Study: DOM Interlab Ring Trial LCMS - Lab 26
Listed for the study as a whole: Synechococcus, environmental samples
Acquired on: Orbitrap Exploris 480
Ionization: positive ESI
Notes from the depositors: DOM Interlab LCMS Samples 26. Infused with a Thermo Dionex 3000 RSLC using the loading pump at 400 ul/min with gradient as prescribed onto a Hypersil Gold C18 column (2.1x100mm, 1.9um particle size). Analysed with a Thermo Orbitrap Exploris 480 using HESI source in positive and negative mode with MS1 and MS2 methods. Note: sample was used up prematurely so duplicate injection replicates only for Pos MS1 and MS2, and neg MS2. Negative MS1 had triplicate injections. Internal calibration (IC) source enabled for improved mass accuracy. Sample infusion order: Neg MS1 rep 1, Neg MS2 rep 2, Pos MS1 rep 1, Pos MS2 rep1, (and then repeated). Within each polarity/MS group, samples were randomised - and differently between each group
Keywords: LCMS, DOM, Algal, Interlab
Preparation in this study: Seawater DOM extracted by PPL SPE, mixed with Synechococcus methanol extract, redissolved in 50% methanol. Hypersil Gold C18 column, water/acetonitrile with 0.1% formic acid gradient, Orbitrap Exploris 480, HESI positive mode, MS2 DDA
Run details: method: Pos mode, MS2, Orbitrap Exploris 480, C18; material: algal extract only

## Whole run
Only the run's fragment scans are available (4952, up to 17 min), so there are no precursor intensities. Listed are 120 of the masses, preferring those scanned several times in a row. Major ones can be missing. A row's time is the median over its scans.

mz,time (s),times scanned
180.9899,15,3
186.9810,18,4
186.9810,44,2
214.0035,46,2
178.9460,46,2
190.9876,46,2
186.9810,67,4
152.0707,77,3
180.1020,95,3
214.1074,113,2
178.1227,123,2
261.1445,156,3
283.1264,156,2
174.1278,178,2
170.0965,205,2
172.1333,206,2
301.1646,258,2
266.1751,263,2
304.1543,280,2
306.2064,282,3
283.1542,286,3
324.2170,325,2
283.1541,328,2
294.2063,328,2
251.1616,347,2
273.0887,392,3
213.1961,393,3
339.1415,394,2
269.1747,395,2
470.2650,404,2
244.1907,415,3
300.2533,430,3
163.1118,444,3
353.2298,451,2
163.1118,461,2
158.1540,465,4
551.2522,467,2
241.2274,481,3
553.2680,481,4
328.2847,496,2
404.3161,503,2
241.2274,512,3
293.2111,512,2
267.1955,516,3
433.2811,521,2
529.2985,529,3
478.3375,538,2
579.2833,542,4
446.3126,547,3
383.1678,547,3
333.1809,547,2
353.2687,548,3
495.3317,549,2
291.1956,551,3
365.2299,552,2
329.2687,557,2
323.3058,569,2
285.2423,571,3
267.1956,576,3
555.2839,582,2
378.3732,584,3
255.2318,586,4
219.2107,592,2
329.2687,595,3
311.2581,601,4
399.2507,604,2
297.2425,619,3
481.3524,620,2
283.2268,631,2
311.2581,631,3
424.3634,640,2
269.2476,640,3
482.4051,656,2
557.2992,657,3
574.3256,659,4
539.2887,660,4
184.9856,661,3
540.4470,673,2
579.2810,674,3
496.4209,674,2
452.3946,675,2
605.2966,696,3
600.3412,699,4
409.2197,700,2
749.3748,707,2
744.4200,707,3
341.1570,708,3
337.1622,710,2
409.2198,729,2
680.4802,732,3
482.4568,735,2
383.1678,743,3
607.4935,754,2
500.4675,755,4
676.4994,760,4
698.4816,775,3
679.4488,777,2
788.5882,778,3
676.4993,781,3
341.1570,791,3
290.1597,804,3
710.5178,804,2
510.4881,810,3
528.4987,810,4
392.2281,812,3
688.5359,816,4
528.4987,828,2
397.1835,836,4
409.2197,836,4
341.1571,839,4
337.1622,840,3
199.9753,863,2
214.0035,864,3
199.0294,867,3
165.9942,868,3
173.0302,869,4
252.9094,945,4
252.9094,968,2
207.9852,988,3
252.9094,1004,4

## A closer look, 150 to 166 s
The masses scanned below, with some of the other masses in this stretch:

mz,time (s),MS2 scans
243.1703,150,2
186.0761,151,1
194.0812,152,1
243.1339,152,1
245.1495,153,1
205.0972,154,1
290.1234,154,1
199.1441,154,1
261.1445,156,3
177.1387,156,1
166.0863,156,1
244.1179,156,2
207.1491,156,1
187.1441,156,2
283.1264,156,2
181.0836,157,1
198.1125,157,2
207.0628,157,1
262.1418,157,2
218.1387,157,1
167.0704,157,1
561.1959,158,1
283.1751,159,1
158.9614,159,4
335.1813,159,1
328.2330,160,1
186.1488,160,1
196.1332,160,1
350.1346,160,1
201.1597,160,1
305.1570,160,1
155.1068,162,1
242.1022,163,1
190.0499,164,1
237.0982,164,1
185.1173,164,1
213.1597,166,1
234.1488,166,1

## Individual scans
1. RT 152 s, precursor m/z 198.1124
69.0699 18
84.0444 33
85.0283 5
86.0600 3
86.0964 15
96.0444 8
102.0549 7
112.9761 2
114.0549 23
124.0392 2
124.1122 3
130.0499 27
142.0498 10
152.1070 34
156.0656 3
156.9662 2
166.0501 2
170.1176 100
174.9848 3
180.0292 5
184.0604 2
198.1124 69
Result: Ion formula C10H16NO3+; adduct and structure open. Estimated probability 1.00. Class: Carboxylic acids and derivatives.
Fragment ions:
  69.0699 C5H9+ (loss of C5H7NO3)
  84.0444 C4H6NO+ (loss of C6H10O2)
  85.0283 C4H5O2+ (loss of C6H11NO)
  86.0964 C5H12N+ (loss of C5H4O3)
  96.0444 C5H6NO+ (loss of C5H10O2)
  102.0549 C4H8NO2+ (loss of C6H8O)
  114.0549 C5H8NO2+ (loss of C5H8O)
  130.0499 C5H8NO3+ (loss of C5H8)
  142.0498 C6H8NO3+ (loss of C4H8)
  152.1070 C9H14NO+ (loss of CH2O2)
  170.1176 C9H16NO2+ (loss of CO)
  198.1124 C10H16NO3+ precursor

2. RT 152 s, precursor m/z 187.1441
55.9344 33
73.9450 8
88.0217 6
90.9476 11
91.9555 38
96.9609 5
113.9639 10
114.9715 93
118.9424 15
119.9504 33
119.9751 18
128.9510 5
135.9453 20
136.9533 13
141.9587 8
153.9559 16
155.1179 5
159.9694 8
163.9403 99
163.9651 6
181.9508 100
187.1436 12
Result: Tentative composition C9H19N2O2+. This spectrum alone may not be enough to confirm it. Much of the strong signal is not assigned to this ion.

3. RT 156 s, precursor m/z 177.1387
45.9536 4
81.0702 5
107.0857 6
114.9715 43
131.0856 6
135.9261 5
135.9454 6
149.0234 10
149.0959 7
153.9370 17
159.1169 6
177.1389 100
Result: Fragments with one fitting formula: 131.0856 C10H11+, 107.0857 C8H11+, 81.0702 C6H9+.

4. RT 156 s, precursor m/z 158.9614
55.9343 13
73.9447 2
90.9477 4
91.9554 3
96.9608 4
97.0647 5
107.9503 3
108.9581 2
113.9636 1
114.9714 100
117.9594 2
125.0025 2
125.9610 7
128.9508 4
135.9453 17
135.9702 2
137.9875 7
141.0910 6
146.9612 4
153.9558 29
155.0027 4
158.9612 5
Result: Reads as salt cluster ion. Estimated probability 0.80.

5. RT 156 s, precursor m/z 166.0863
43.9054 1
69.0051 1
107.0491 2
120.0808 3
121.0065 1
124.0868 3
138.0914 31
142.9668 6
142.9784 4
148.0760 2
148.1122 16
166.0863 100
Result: Ion formula C9H12NO2+; adduct and structure open. Estimated probability 1.00.
Fragment ions:
  107.0491 C7H7O+ (loss of C2H5NO)
  120.0808 C8H10N+ (loss of CH2O2)
  138.0914 C8H12NO+ (loss of CO)
  148.0760 C9H10NO+ (loss of H2O)
  166.0863 C9H12NO2+ precursor

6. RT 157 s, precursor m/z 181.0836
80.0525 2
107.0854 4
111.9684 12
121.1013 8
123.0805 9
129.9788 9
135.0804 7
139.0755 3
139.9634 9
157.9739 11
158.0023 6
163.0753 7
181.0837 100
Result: Tentative composition C8H14NaO3+. This spectrum alone may not be enough to confirm it.

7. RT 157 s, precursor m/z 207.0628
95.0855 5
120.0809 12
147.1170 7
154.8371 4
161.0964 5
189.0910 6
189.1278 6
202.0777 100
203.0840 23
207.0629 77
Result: Fragments with one fitting formula: 95.0855 C7H11+.

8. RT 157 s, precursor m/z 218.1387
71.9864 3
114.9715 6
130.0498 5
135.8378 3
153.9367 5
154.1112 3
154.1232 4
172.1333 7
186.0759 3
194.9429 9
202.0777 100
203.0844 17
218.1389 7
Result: Ion formula C10H20NO4+; adduct and structure open. This scan alone may not settle the call. Much of the strong signal is not assigned to this ion.

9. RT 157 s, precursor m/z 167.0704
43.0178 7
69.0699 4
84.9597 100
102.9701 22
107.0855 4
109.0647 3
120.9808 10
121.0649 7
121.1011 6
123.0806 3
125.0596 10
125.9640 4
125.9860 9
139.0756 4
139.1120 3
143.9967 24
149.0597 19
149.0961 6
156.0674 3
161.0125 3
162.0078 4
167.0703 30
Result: Likely formula C9H10O3 ([M+H]+, ion C9H11O3+). Much of the strong signal is not assigned to this ion.

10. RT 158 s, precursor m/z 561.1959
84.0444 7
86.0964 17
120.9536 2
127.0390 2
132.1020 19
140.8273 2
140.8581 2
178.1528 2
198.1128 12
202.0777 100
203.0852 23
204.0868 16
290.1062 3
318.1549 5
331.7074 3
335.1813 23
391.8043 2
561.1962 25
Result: Fragments with one fitting formula: 132.1020 C6H14NO2+, 86.0964 C5H12N+, 84.0444 C4H6NO+. Commonly read as 86.0964 (leucine or isoleucine immonium), though other structures fit. Candidate ion formulas, none certain: C27H30N4NaO8+ 0.13.

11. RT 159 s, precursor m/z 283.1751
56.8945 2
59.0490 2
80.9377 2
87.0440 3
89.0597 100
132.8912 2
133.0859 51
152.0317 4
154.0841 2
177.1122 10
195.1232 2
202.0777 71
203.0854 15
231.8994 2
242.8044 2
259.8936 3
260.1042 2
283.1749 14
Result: Tentatively Hexaethylene glycol, OCCOCCOCCOCCOCCOCCO or a related isomer (C12H26O7, [M+H]+). Estimated probability 0.65. Class: Organooxygen compounds.
Fragment ions:
  89.0597 C4H9O2+ (loss of C8H18O5)
  133.0859 C6H13O3+ (loss of C6H14O4)
  177.1122 C8H17O4+ (loss of C4H10O3)
  283.1749 C12H27O7+ precursor
Chance of each structure for C12H26O7 [M+H]+:
  Hexaethylene glycol, OCCOCCOCCOCCOCCOCCO (43%)
  none of these (57%)

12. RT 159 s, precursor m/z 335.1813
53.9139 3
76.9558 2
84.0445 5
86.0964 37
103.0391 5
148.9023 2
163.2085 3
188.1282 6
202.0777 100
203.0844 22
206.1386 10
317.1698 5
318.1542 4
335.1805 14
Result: Tentative composition C14H27N2O7+. This scan alone may not settle the call.

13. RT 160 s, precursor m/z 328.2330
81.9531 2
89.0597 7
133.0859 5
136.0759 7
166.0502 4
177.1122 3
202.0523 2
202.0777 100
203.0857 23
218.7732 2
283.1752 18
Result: Losses from the precursor: C2H7N to 283.1752. Fragments with one fitting formula: 89.0597 C4H9O2+.

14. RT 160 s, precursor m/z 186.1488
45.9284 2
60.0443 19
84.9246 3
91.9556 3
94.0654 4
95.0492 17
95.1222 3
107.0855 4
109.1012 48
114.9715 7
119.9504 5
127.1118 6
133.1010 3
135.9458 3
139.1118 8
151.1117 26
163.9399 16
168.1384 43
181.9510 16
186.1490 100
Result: Ion formula C10H20NO2+; adduct and structure open. Estimated probability 1.00.
Fragment ions:
  60.0443 C2H6NO+ (loss of C8H14O)
  94.0654 C6H8N+
  95.0492 C6H7O+
  107.0855 C8H11+
  109.1012 C8H13+ (loss of C2H7NO2)
  127.1118 C8H15O+ (loss of C2H5NO)
  133.1010 C10H13+ (loss of 2 H2O + NH3)
  139.1118 C9H15O+ (loss of CH5NO)
  151.1117 C10H15O+ (loss of H2O + NH3)
  168.1384 C10H18NO+ (loss of H2O)
  186.1490 C10H20NO2+ precursor

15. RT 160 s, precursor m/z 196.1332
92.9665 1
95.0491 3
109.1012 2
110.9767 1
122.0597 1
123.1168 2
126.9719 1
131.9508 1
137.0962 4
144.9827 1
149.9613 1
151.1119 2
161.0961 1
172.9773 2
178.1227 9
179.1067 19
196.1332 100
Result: Ion formula C11H18NO2+; adduct and structure open. Estimated probability 0.96.
Fragment ions:
  95.0491 C6H7O+ (loss of C5H11NO)
  109.1012 C8H13+ (loss of C3H5NO2)
  123.1168 C9H15+ (loss of C2H3NO2)
  137.0962 C9H13O+ (loss of C2H5NO)
  151.1119 C10H15O+ (loss of CH3NO)
  161.0961 C11H13O+ (loss of H2O + NH3)
  178.1227 C11H16NO+ (loss of H2O)
  179.1067 C11H15O2+ (loss of NH3)
  196.1332 C11H18NO2+ precursor

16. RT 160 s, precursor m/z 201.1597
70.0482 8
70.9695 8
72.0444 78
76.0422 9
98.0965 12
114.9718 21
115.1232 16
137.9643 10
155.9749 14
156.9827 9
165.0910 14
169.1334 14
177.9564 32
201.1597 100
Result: Likely formula C10H20N2O2 ([M+H]+, ion C10H21N2O2+). Estimated probability 0.77.
Fragment ions:
  72.0444 C3H6NO+ (loss of C7H15NO)
  98.0965 C6H12N+ (loss of C4H9NO2)
  115.1232 C6H15N2+ (loss of C4H6O2)
  169.1334 C9H17N2O+ (loss of CH4O)
  201.1597 C10H21N2O2+ precursor

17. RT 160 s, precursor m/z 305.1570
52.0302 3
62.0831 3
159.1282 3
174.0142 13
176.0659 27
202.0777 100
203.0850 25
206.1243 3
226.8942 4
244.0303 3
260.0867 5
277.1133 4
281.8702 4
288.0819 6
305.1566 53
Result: Appears at about the same time as scan 11, and together they fit one molecule, C12H26O7, as [M+H]+ there and [M+Na]+ here. So this ion is probably C12H26NaO7+.

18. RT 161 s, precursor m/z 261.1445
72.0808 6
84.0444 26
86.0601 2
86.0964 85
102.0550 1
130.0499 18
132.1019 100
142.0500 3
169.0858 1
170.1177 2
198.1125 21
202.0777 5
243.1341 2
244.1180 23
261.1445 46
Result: Putatively gamma-Glutamylleucine (C11H20N2O5, [M+H]+): CC(C)CC(N=C(O)CCC(N)C(=O)O)C(=O)O No standard was run, so an isomer is possible. Class: Organic acids and derivatives / Carboxylic acids and derivatives.
Fragment ions:
  84.0444 C4H6NO+ (loss of C7H15NO4)
  86.0601 C4H8NO+ (loss of C7H13NO4)
  86.0964 C5H12N+ (loss of C6H9NO5)
  102.0550 C4H8NO2+ (loss of C7H13NO3)
  130.0499 C5H8NO3+ (loss of C6H13NO2)
  132.1019 C6H14NO2+ (loss of C5H7NO3)
  142.0500 C6H8NO3+ (loss of C5H13NO2)
  169.0858 C9H13O3+ (loss of C2H8N2O2)
  170.1177 C9H16NO2+ (loss of C2H5NO3)
  198.1125 C10H16NO3+ (loss of CH5NO2)
  243.1341 C11H19N2O4+ (loss of H2O)
  244.1180 C11H18NO5+ (loss of NH3)
  261.1445 C11H21N2O5+ precursor

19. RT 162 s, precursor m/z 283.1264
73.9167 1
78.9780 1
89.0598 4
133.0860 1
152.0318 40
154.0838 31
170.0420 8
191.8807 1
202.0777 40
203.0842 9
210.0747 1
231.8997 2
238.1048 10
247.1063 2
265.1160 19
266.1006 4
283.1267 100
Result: Appears at about the same time as scan 18, and together they fit one molecule, C11H20N2O5, as [M+H]+ there and [M+Na]+ here. Tentatively gamma-Glutamylleucine, CC(C)CC(NC(=O)CCC(N)C(=O)O)C(=O)O or a related isomer (C11H20N2O5, [M+Na]+). Estimated probability 0.51. Class: Carboxylic acids and derivatives.
Fragment ions:
  89.0598 C4H9O2+ (loss of C7H11N2NaO3)
  152.0318 C5H7NNaO3+ (loss of C6H13NO2)
  154.0838 C6H13NNaO2+ (loss of C5H7NO3)
  170.0420 C5H9NNaO4+ (loss of C6H11NO)
  238.1048 C10H17NNaO4+ (loss of CH3NO)
  265.1160 C11H18N2NaO4+ (loss of H2O)
  266.1006 C11H17NNaO5+ (loss of NH3)
  283.1267 C11H20N2NaO5+ precursor
Chance of each structure for C11H20N2O5 [M+Na]+:
  gamma-Glutamylleucine, CC(C)CC(NC(=O)CCC(N)C(=O)O)C(=O)O (14%)
  gamma-Glu-Ile, CCC(C)C(NC(=O)CCC(N)C(=O)O)C(=O)O (5%)
  none of these (81%)

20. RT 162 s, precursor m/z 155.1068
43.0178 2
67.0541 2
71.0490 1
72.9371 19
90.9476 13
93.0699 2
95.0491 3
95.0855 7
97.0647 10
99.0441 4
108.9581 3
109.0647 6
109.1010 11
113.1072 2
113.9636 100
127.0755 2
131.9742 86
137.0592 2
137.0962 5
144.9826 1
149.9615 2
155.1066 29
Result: Likely formula C9H14O2 ([M+H]+, ion C9H15O2+). Much of the strong signal is not assigned to this ion.

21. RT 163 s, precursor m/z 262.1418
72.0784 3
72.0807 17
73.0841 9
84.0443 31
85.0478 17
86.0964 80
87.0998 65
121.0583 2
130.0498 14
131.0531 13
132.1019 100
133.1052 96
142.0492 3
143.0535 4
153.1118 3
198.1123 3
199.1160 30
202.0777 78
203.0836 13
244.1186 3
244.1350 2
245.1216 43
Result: Fragments with one fitting formula: 132.1019 C6H14NO2+, 130.0498 C5H8NO3+, 86.0964 C5H12N+, 84.0443 C4H6NO+, 72.0807 C4H10N+. Commonly read as 86.0964 (leucine or isoleucine immonium), 84.0443 (glutamate or glutamine fragment), though other structures fit.

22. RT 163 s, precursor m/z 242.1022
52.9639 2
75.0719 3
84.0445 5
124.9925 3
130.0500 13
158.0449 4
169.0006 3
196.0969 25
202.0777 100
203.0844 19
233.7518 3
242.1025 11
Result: Tentative composition C11H16NO5+. May be an in-source fragment. Much of the strong signal is not assigned to this ion.

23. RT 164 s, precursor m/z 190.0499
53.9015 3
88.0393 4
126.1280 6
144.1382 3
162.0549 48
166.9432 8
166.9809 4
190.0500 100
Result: [M+H]+ of C10H7NO3; best candidate, uncertain: Kynurenic acid, O=C(O)c1cc(=O)c2ccccc2[nH]1. Estimated probability 0.53.
Fragment ions:
  162.0549 C9H8NO2+ (loss of CO)
  190.0500 C10H8NO3+ precursor
Chance of each structure for C10H7NO3 [M+H]+:
  Kynurenic acid, O=C(O)c1cc(=O)c2ccccc2[nH]1 (53%)
  (8-hydroxyquinolin-2-yl) formate, O=COc1ccc2cccc(O)c2n1 (3%)
  none of these (44%)

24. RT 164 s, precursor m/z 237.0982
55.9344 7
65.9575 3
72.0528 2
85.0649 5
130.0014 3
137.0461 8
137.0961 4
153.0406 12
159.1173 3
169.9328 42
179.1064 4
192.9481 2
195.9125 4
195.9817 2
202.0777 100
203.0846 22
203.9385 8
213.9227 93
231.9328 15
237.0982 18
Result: Fragments with one fitting formula: 137.0461 C5H5N4O+, 85.0649 C5H9O+.

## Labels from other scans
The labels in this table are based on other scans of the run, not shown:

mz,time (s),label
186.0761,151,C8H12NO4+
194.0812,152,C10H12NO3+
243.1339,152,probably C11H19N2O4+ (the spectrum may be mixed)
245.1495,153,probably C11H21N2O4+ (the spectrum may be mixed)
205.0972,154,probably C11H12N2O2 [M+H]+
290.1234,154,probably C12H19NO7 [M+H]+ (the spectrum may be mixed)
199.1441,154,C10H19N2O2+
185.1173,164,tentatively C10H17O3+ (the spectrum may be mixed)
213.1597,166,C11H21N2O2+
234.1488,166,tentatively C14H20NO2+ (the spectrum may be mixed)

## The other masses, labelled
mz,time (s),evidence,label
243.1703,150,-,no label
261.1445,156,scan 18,"putatively gamma-Glutamylleucine or an isomer, C11H20N2O5 [M+H]+"
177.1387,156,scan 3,no label
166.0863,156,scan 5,C9H12NO2+
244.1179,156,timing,probably [M+H-NH3]+ of the molecule that gives 261.1445 (putatively gamma-Glutamylleucine or an isomer)
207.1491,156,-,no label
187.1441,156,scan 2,tentatively C9H19N2O2+ (the spectrum may be mixed)
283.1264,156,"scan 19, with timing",probably [M+Na]+ of the molecule that gives 261.1445 (putatively gamma-Glutamylleucine or an isomer)
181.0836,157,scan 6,tentatively C8H14NaO3+
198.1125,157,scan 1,C10H16NO3+
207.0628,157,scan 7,no label
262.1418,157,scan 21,no label
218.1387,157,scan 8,probably C10H20NO4+ (the spectrum may be mixed)
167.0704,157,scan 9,probably C9H10O3 [M+H]+ (the spectrum may be mixed)
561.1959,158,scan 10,no label
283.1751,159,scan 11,"tentatively Hexaethylene glycol or an isomer, C12H26O7 [M+H]+, usually a lab contaminant"
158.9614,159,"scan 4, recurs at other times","probably a salt cluster ion (perhaps background, or a peak's tail)"
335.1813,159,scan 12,tentatively C14H27N2O7+
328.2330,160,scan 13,no label
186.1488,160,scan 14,C10H20NO2+
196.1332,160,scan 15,C11H18NO2+
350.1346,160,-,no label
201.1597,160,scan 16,probably C10H20N2O2 [M+H]+
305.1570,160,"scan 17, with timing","probably [M+Na]+ of the molecule that gives 283.1751 (tentatively Hexaethylene glycol or an isomer), usually a lab contaminant"
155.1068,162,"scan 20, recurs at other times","probably C9H14O2 [M+H]+ (the spectrum may be mixed) (perhaps background, or a peak's tail)"
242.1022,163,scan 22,tentatively C11H16NO5+ (the spectrum may be mixed)
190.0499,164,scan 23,"tentatively Kynurenic acid, C10H7NO3 [M+H]+"
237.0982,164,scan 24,no label

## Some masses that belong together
- At 156 s, 3 masses probably come from one molecule, putatively gamma-Glutamylleucine or an isomer (C11H20N2O5): 261.1445 [M+H]+, 283.1264 [M+Na]+ and 244.1179 [M+H-NH3]+.
- At 159 s, 2 masses probably come from one molecule, tentatively Hexaethylene glycol or an isomer (C12H26O7), usually a lab contaminant: 283.1751 [M+H]+ and 305.1570 [M+Na]+.